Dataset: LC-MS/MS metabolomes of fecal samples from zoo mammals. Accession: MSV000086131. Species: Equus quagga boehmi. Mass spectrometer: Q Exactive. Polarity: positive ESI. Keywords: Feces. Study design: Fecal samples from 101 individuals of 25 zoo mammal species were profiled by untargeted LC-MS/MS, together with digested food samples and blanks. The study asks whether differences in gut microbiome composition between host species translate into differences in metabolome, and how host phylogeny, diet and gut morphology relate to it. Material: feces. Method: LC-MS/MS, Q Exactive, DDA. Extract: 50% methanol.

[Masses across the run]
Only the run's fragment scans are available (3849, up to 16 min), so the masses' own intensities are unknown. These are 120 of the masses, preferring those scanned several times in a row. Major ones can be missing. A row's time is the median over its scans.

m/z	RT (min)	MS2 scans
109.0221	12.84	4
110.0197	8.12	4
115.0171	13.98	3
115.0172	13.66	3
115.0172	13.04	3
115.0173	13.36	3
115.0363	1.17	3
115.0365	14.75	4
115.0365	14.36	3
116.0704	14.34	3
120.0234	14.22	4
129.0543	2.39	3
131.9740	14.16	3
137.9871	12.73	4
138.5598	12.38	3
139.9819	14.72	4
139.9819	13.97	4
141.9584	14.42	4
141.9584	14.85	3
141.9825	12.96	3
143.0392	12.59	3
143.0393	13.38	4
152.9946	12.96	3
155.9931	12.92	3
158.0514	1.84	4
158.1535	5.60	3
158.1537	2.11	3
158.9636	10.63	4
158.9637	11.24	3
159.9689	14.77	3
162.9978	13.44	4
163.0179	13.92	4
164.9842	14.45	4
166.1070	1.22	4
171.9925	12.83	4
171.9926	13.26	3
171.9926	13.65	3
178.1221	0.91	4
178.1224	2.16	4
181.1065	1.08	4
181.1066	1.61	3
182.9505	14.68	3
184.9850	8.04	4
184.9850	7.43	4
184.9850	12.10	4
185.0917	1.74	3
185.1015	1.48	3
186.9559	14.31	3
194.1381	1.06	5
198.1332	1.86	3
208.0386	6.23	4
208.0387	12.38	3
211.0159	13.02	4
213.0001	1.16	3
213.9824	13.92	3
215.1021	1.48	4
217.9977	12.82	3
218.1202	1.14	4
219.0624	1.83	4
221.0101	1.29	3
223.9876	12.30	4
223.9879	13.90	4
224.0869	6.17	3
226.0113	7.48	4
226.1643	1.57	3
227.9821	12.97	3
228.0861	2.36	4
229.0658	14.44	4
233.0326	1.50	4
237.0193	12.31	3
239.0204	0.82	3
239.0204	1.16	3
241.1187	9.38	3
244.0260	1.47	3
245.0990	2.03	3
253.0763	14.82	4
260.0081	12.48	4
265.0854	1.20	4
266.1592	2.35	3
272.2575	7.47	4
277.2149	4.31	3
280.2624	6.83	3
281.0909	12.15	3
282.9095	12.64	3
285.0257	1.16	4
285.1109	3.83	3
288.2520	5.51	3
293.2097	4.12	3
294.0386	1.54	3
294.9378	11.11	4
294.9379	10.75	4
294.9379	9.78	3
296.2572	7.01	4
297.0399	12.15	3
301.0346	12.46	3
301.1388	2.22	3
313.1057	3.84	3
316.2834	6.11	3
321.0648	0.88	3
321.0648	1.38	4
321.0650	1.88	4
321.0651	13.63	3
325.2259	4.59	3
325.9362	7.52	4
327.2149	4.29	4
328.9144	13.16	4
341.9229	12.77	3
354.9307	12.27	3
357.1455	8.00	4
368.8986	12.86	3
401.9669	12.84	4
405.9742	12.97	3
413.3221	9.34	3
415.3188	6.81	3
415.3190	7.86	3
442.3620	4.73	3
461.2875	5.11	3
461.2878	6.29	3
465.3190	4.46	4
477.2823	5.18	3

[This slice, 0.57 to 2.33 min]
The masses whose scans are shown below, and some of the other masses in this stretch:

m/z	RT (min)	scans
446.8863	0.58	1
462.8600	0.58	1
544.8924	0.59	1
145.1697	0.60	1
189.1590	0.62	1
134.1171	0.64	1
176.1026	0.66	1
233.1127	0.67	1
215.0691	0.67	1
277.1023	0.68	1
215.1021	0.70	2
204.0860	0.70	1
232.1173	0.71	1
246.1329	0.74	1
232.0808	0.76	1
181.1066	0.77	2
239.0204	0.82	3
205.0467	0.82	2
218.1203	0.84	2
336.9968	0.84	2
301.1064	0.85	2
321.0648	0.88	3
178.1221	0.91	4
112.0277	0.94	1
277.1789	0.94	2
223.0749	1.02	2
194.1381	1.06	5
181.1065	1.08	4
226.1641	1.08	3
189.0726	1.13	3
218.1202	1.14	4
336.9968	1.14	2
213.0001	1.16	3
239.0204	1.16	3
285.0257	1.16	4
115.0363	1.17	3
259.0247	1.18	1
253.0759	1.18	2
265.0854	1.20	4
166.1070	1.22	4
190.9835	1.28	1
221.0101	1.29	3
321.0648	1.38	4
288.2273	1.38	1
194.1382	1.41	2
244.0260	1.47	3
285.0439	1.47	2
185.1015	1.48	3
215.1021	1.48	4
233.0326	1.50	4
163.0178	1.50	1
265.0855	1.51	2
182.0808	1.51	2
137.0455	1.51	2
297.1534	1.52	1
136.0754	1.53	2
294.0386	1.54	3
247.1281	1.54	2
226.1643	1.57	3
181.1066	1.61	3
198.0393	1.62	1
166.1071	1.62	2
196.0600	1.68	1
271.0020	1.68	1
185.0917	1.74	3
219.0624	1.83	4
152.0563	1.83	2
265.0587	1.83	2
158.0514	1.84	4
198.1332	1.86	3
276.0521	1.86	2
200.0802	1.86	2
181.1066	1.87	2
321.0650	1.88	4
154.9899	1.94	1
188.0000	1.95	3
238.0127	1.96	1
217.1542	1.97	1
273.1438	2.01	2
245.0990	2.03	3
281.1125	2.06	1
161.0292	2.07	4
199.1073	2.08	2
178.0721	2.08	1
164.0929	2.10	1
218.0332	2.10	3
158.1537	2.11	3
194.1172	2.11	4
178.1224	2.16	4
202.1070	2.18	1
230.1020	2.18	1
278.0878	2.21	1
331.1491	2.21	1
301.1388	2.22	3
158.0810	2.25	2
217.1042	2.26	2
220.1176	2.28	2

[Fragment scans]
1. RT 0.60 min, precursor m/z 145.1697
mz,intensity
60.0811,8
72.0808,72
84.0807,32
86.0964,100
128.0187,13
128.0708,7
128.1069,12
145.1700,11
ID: The ion is C8H21N2+. Class: Organonitrogen compounds.
Candidates for C8H21N2 [M]+, with the chance of each:
- 16% C[N+](C)(C)CCCCCN
- 84% none of these
Assigned peaks:
- 60.0811 C3H10N+
- 72.0808 C4H10N+
- 86.0964 C5H12N+
- 145.1700 C8H21N2+ (precursor)

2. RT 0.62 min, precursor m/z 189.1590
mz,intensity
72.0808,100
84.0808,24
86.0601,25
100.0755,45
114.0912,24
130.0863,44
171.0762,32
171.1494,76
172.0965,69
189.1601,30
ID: The ion is C9H21N2O2+.
Assigned peaks:
- 72.0808 C4H10N+
- 84.0808 C5H10N+
- 86.0601 C4H8NO+
- 100.0755 C5H10NO+
- 114.0912 C6H12NO+
- 130.0863 C6H12NO2+
- 171.1494 C9H19N2O+
- 189.1601 C9H21N2O2+ (precursor)

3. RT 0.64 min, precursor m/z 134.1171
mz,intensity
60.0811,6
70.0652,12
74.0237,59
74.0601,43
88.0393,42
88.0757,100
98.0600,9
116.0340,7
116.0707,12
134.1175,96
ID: Likely formula C6H15NO2 ([M+H]+, ion C6H16NO2+).
Candidates for C6H15NO2 [M+H]+, with the chance of each:
- 8% CC(C)NC(C)C(O)O (in silico)
- 6% 2-(propylamino)propane-1,1-diol, CCCNC(C)C(O)O
- 86% none of these
Assigned peaks:
- 60.0811 C3H10N+
- 70.0652 C4H8N+
- 74.0601 C3H8NO+
- 88.0757 C4H10NO+
- 134.1175 C6H16NO2+ (precursor)

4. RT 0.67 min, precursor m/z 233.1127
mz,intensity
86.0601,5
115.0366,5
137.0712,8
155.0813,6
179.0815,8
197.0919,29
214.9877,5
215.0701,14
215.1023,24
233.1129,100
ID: Likely formula C9H16N2O5 ([M+H]+, ion C9H17N2O5+).
Candidates, with the chance of each:
- 21% CC(O)c1ncc(C(O)C(O)C(O)CO)[nH]1 as [M+H]+
- 11% CC(O)C(N)C1OC(O)(C(=O)O)CC(O)C1N as [M+H-H2O]+
- 6% CC(=O)NC1C2OCC(CN)(O2)C(O)C1O as [M+H]+
- 62% none of these
Assigned peaks:
- 86.0601 C4H8NO+
- 137.0712 C7H9N2O+
- 155.0813 C7H11N2O2+
- 179.0815 C9H11N2O2+
- 197.0919 C9H13N2O3+
- 215.1023 C9H15N2O4+
- 233.1129 C9H17N2O5+ (precursor)

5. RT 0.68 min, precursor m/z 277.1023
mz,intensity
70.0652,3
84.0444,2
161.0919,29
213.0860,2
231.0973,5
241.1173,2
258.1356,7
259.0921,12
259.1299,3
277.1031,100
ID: Likely formula C10H16N2O7 ([M+H]+, ion C10H17N2O7+).
Assigned peaks:
- 70.0652 C4H8N+
- 84.0444 C4H6NO+
- 161.0919 C6H13N2O3+
- 213.0860 C9H13N2O4+
- 231.0973 C9H15N2O5+
- 259.0921 C10H15N2O6+
- 277.1031 C10H17N2O7+ (precursor)

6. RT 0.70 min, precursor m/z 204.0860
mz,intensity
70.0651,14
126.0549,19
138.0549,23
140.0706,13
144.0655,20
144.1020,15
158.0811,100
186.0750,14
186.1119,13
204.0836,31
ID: The ion is C8H14NO5+.
Assigned peaks:
- 70.0651 C4H8N+
- 126.0549 C6H8NO2+
- 138.0549 C7H8NO2+
- 140.0706 C7H10NO2+
- 144.0655 C6H10NO3+
- 158.0811 C7H12NO3+

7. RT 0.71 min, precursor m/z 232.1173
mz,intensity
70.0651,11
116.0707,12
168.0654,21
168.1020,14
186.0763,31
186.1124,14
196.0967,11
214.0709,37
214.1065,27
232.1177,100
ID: The ion is C10H18NO5+.
Assigned peaks:
- 70.0651 C4H8N+
- 116.0707 C5H10NO2+
- 168.0654 C8H10NO3+
- 168.1020 C9H14NO2+
- 186.0763 C8H12NO4+
- 186.1124 C9H16NO3+
- 196.0967 C10H14NO3+
- 214.1065 C10H16NO4+
- 232.1177 C10H18NO5+ (precursor)

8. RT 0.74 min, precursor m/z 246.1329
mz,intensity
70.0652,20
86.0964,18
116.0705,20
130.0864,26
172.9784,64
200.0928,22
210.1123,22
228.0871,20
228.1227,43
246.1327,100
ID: Likely formula C11H19NO5 ([M+H]+, ion C11H20NO5+). Class: Carboxylic acids and derivatives.
Assigned peaks:
- 70.0652 C4H8N+
- 86.0964 C5H12N+
- 116.0705 C5H10NO2+
- 130.0864 C6H12NO2+
- 210.1123 C11H16NO3+
- 228.1227 C11H18NO4+
- 246.1327 C11H20NO5+ (precursor)

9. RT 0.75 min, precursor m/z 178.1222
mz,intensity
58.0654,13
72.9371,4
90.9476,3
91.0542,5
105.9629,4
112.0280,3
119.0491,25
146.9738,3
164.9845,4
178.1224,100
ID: Likely formula C11H15NO ([M+H]+, ion C11H16NO+).
Assigned peaks:
- 58.0654 C3H8N+
- 91.0542 C7H7+
- 119.0491 C8H7O+
- 178.1224 C11H16NO+ (precursor)

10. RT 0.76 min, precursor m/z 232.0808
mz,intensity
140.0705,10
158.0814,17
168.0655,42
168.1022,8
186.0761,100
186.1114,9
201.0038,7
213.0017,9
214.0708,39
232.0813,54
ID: The ion is C9H14NO6+.
Assigned peaks:
- 140.0705 C7H10NO2+
- 158.0814 C7H12NO3+
- 168.0655 C8H10NO3+
- 186.0761 C8H12NO4+
- 214.0708 C9H12NO5+
- 232.0813 C9H14NO6+ (precursor)

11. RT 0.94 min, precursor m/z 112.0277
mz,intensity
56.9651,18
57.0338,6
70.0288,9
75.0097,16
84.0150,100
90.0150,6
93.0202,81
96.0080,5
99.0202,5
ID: By mass alone: 70.0288 C3H4NO+. No formula scored well. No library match.

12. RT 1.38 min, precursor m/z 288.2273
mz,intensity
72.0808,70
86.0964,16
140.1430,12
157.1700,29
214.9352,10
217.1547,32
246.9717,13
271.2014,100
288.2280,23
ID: Likely formula C14H29N3O3 ([M+H]+, ion C14H30N3O3+).
Assigned peaks:
- 72.0808 C4H10N+
- 86.0964 C5H12N+
- 140.1430 C9H18N+
- 157.1700 C9H21N2+
- 217.1547 C10H21N2O3+
- 271.2014 C14H27N2O3+
- 288.2280 C14H30N3O3+ (precursor)

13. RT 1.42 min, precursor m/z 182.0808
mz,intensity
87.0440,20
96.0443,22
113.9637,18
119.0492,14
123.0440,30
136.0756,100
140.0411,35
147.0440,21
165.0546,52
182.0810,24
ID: Likely formula C9H11NO3 ([M+H]+, ion C9H12NO3+).
Candidates for C9H11NO3 [M+H]+, with the chance of each:
- 35% Tyrosine, NC(Cc1ccc(O)cc1)C(=O)O
- 5% o-Tyrosine, NC(Cc1ccccc1O)C(=O)O
- 60% none of these
Assigned peaks:
- 87.0440 C4H7O2+
- 96.0443 C5H6NO+
- 119.0492 C8H7O+
- 123.0440 C7H7O2+
- 136.0756 C8H10NO+
- 147.0440 C9H7O2+
- 165.0546 C9H9O3+
- 182.0810 C9H12NO3+ (precursor)

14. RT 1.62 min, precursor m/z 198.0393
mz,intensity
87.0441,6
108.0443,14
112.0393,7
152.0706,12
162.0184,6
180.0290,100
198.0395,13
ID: Likely formula C8H7NO5 ([M+H]+, ion C8H8NO5+).
Candidates for C8H7NO5 [M+H]+, with the chance of each:
- 16% 2-amino-5-hydroxybenzene-1,3-dicarboxylic acid, Nc1c(C(=O)O)cc(O)cc1C(=O)O
- 5% Ichiba acid, Cc1ncc(C(=O)O)c(C(=O)O)c1O
- 79% none of these
Assigned peaks:
- 108.0443 C6H6NO+
- 112.0393 C5H6NO2+
- 180.0290 C8H6NO4+
- 198.0395 C8H8NO5+ (precursor)

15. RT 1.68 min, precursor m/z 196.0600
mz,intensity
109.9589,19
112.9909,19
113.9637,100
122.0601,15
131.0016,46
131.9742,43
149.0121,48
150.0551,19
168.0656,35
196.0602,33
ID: Tentative composition C9H10NO4+. This scan alone may not settle the call. Much of the strong signal is not assigned to this ion.

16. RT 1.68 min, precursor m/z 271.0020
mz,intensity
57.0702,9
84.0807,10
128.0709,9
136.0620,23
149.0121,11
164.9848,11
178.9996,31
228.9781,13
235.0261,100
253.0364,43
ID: Mass differences fit HCl to 235.0261. By mass alone: 57.0702 C4H9+. No formula scored well. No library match.

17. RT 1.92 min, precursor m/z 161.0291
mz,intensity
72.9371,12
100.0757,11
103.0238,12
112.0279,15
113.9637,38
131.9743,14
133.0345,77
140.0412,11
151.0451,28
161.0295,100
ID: Mass differences fit CO to 133.0345. No formula scored well. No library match.

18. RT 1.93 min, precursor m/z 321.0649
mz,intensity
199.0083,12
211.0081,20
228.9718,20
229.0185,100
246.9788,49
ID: Likely iron adduct ion: FeC15H18N2ONa+. This scan alone may not settle the call.

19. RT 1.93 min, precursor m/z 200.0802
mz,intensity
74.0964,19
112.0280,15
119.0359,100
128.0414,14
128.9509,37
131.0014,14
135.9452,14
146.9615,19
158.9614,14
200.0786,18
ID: No formula scored well. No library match.

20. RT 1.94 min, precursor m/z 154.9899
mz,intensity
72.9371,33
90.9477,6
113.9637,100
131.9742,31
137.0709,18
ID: Likely inorganic or metal-containing ion.

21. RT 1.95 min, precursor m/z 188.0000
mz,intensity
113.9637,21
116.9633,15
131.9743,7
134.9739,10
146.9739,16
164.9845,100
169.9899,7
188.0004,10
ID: Likely inorganic or metal-containing ion.

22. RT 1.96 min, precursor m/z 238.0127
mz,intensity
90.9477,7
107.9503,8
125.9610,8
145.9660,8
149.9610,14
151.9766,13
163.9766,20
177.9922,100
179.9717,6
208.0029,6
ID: Likely inorganic or metal-containing ion.

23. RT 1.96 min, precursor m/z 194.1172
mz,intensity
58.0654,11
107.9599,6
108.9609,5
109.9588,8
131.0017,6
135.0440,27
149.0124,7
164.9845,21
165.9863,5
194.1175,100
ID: Tentative composition C11H16NO2+.

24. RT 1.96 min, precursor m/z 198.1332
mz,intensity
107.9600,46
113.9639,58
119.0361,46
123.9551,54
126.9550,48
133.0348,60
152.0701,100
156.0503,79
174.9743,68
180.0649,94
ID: The ion is C7H20NO5+. This scan alone may not settle the call. Much of the strong signal is not assigned to this ion.

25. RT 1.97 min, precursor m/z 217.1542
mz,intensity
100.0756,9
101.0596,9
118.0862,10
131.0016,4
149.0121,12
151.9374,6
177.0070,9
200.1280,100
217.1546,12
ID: Likely formula C10H20N2O3 ([M+H]+, ion C10H21N2O3+).
Candidates for C10H20N2O3 [M+H]+, with the chance of each:
- 26% 5-(5-aminopentanoylamino)pentanoic acid, NCCCCC(=O)NCCCCC(=O)O
- 4% 2-(5-aminopentanoylamino)-3-methylbutanoic acid, CC(C)C(NC(=O)CCCCN)C(=O)O
- 70% none of these
Assigned peaks:
- 100.0756 C5H10NO+
- 101.0596 C5H9O2+
- 118.0862 C5H12NO2+
- 200.1280 C10H18NO3+
- 217.1546 C10H21N2O3+ (precursor)

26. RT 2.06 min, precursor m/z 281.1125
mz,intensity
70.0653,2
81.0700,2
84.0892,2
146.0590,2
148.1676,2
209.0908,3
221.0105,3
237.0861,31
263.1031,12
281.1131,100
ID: Likely formula C13H16N2O5 ([M+H]+, ion C13H17N2O5+). This scan alone may not settle the call.
Assigned peaks:
- 70.0653 C4H8N+
- 81.0700 C6H9+
- 237.0861 C11H13N2O4+
- 263.1031 C13H15N2O4+
- 281.1131 C13H17N2O5+ (precursor)

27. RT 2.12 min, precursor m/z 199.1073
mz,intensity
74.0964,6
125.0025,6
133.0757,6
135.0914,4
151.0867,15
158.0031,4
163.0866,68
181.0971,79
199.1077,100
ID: Likely formula C9H14N2O3 ([M+H]+, ion C9H15N2O3+).
Candidates for C9H14N2O3 [M+H]+, with the chance of each:
- 29% 2-Methyl-3-(2',3',4'-trihydroxybutyl)pyrazine, Cc1nccnc1CC(O)C(O)CO
- 4% OCCc1cnc(CCO)c(CO)n1 (in silico)
- 67% none of these
Assigned peaks:
- 74.0964 C4H12N+
- 133.0757 C8H9N2+
- 135.0914 C8H11N2+
- 151.0867 C8H11N2O+
- 163.0866 C9H11N2O+
- 181.0971 C9H13N2O2+
- 199.1077 C9H15N2O3+ (precursor)

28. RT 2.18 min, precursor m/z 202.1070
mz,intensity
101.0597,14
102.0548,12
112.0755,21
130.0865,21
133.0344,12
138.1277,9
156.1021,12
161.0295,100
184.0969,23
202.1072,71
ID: Tentative composition C9H16NO4+.

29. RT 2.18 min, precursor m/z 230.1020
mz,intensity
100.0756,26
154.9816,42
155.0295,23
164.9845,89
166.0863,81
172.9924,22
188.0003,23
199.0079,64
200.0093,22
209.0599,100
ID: Tentative composition C10H16NO5+. This ion alone may not settle the call. Much of the strong signal is not assigned to this ion.

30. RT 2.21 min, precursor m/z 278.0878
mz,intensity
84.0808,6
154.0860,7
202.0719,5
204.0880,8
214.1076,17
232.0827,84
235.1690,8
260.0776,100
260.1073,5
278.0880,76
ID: Tentative composition C11H12N5O4+.
Assigned peaks:
- 154.0860 C8H12NO2+
- 202.0719 C9H8N5O+
- 204.0880 C9H10N5O+
- 232.0827 C10H10N5O2+
- 260.0776 C11H10N5O3+
- 278.0880 C11H12N5O4+ (precursor)

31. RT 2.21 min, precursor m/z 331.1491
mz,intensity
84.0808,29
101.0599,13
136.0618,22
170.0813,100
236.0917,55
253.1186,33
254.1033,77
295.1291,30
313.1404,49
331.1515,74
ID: Likely formula C14H22N2O7 ([M+H]+, ion C14H23N2O7+).
Assigned peaks:
- 84.0808 C5H10N+
- 101.0599 C5H9O2+
- 170.0813 C8H12NO3+
- 236.0917 C12H14NO4+
- 253.1186 C12H17N2O4+
- 254.1033 C12H16NO5+
- 295.1291 C14H19N2O5+
- 313.1404 C14H21N2O6+
- 331.1515 C14H23N2O7+ (precursor)

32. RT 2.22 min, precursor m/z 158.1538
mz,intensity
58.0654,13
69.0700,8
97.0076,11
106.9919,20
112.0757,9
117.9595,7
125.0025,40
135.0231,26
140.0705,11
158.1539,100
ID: Tentative composition C9H20NO+. This scan alone may not settle the call.

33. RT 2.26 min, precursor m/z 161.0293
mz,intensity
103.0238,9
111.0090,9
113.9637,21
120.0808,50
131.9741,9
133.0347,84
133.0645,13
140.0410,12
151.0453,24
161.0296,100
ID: Mass differences fit CO to 133.0347. No formula scored well. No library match.

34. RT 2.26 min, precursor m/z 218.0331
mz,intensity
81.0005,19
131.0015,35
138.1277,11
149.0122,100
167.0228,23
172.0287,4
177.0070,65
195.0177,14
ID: Likely metal adduct ion.

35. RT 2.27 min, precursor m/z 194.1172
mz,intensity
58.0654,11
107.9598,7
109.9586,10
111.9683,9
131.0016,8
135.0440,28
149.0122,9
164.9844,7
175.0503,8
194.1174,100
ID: Likely formula C11H15NO2 ([M+H]+, ion C11H16NO2+).

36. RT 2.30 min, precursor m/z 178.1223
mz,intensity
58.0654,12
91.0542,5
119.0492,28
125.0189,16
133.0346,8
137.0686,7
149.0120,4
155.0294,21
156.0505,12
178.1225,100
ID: Tentative composition C11H16NO+.

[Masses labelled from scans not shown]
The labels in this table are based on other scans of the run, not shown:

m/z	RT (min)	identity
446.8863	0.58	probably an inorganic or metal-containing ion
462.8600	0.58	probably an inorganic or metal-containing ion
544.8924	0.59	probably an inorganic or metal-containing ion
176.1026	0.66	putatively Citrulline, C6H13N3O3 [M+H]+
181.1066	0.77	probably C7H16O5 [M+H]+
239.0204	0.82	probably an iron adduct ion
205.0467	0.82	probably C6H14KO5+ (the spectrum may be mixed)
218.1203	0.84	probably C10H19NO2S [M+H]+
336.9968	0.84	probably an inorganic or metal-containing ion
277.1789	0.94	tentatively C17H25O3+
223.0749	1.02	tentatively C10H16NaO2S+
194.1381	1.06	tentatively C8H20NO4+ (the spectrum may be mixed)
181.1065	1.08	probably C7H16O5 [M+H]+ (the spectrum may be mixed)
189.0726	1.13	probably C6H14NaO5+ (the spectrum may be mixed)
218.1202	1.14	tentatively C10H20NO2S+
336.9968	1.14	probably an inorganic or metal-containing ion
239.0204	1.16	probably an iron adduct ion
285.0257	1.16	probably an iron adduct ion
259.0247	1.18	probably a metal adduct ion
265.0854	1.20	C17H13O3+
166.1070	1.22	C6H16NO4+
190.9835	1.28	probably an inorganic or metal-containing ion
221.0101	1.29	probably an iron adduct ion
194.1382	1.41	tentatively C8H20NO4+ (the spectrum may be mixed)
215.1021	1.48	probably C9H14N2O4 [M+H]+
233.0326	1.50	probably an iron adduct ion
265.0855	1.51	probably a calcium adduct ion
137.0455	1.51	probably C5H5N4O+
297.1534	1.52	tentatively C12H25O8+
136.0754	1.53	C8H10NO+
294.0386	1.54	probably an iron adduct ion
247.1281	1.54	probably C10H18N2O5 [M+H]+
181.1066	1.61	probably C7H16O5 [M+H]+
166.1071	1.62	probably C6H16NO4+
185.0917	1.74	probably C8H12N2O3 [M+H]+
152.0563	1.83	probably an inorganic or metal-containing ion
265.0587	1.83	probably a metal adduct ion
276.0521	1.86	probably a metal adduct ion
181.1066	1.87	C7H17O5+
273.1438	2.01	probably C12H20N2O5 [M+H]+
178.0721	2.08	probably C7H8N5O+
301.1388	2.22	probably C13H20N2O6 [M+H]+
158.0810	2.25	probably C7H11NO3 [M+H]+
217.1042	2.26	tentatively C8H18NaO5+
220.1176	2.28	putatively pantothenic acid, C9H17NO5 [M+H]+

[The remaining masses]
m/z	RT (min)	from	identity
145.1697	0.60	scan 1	C8H21N2+
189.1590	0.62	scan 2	C9H21N2O2+
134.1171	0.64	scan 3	probably C6H15NO2 [M+H]+
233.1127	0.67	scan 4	probably C9H16N2O5 [M+H]+
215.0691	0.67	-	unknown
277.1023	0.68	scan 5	probably C10H16N2O7 [M+H]+
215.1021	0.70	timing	probably [M+H-H2O]+ of the molecule that gives 233.1127 (C9H16N2O5)
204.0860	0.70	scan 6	C8H14NO5+
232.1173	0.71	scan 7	C10H18NO5+
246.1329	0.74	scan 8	probably C11H19NO5 [M+H]+
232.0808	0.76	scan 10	C9H14NO6+
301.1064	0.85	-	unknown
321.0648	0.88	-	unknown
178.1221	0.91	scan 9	probably C11H15NO [M+H]+
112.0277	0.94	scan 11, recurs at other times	unknown (perhaps background, or a peak's tail)
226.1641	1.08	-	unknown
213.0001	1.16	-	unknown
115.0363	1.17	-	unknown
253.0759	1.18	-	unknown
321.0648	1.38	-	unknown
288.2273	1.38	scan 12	probably C14H29N3O3 [M+H]+
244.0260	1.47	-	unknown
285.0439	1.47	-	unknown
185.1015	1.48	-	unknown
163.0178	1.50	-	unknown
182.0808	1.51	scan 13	probably C9H11NO3 [M+H]+
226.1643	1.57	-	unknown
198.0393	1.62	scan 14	probably C8H7NO5 [M+H]+
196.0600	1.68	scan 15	tentatively C9H10NO4+ (the spectrum may be mixed)
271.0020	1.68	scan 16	unknown
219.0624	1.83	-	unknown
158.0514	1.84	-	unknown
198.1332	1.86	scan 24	probably C7H20NO5+ (the spectrum may be mixed)
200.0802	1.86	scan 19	unknown
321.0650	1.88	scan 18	probably an iron adduct ion
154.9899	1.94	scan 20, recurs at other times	probably an inorganic or metal-containing ion (perhaps background, or a peak's tail)
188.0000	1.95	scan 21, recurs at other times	probably an inorganic or metal-containing ion (perhaps background, or a peak's tail)
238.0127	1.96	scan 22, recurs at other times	probably an inorganic or metal-containing ion (perhaps background, or a peak's tail)
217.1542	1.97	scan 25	probably C10H20N2O3 [M+H]+
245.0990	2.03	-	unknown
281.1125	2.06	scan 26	probably C13H16N2O5 [M+H]+
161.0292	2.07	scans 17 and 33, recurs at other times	unknown (perhaps background, or a peak's tail)
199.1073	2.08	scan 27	probably C9H14N2O3 [M+H]+
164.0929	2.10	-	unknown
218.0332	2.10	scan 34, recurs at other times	probably a metal adduct ion (perhaps background, or a peak's tail)
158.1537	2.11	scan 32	tentatively C9H20NO+
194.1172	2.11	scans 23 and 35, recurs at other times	probably C11H15NO2 [M+H]+ (perhaps background, or a peak's tail)
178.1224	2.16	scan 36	tentatively C11H16NO+
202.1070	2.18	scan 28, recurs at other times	tentatively C9H16NO4+ (perhaps background, or a peak's tail)
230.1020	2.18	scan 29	tentatively C10H16NO5+ (the spectrum may be mixed)
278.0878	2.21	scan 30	tentatively C11H12N5O4+
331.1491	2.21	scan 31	probably C14H22N2O7 [M+H]+

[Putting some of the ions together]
- At 0.67 min, 2 masses probably come from one molecule, C9H16N2O5: 233.1127 [M+H]+ and 215.1021 [M+H-H2O]+.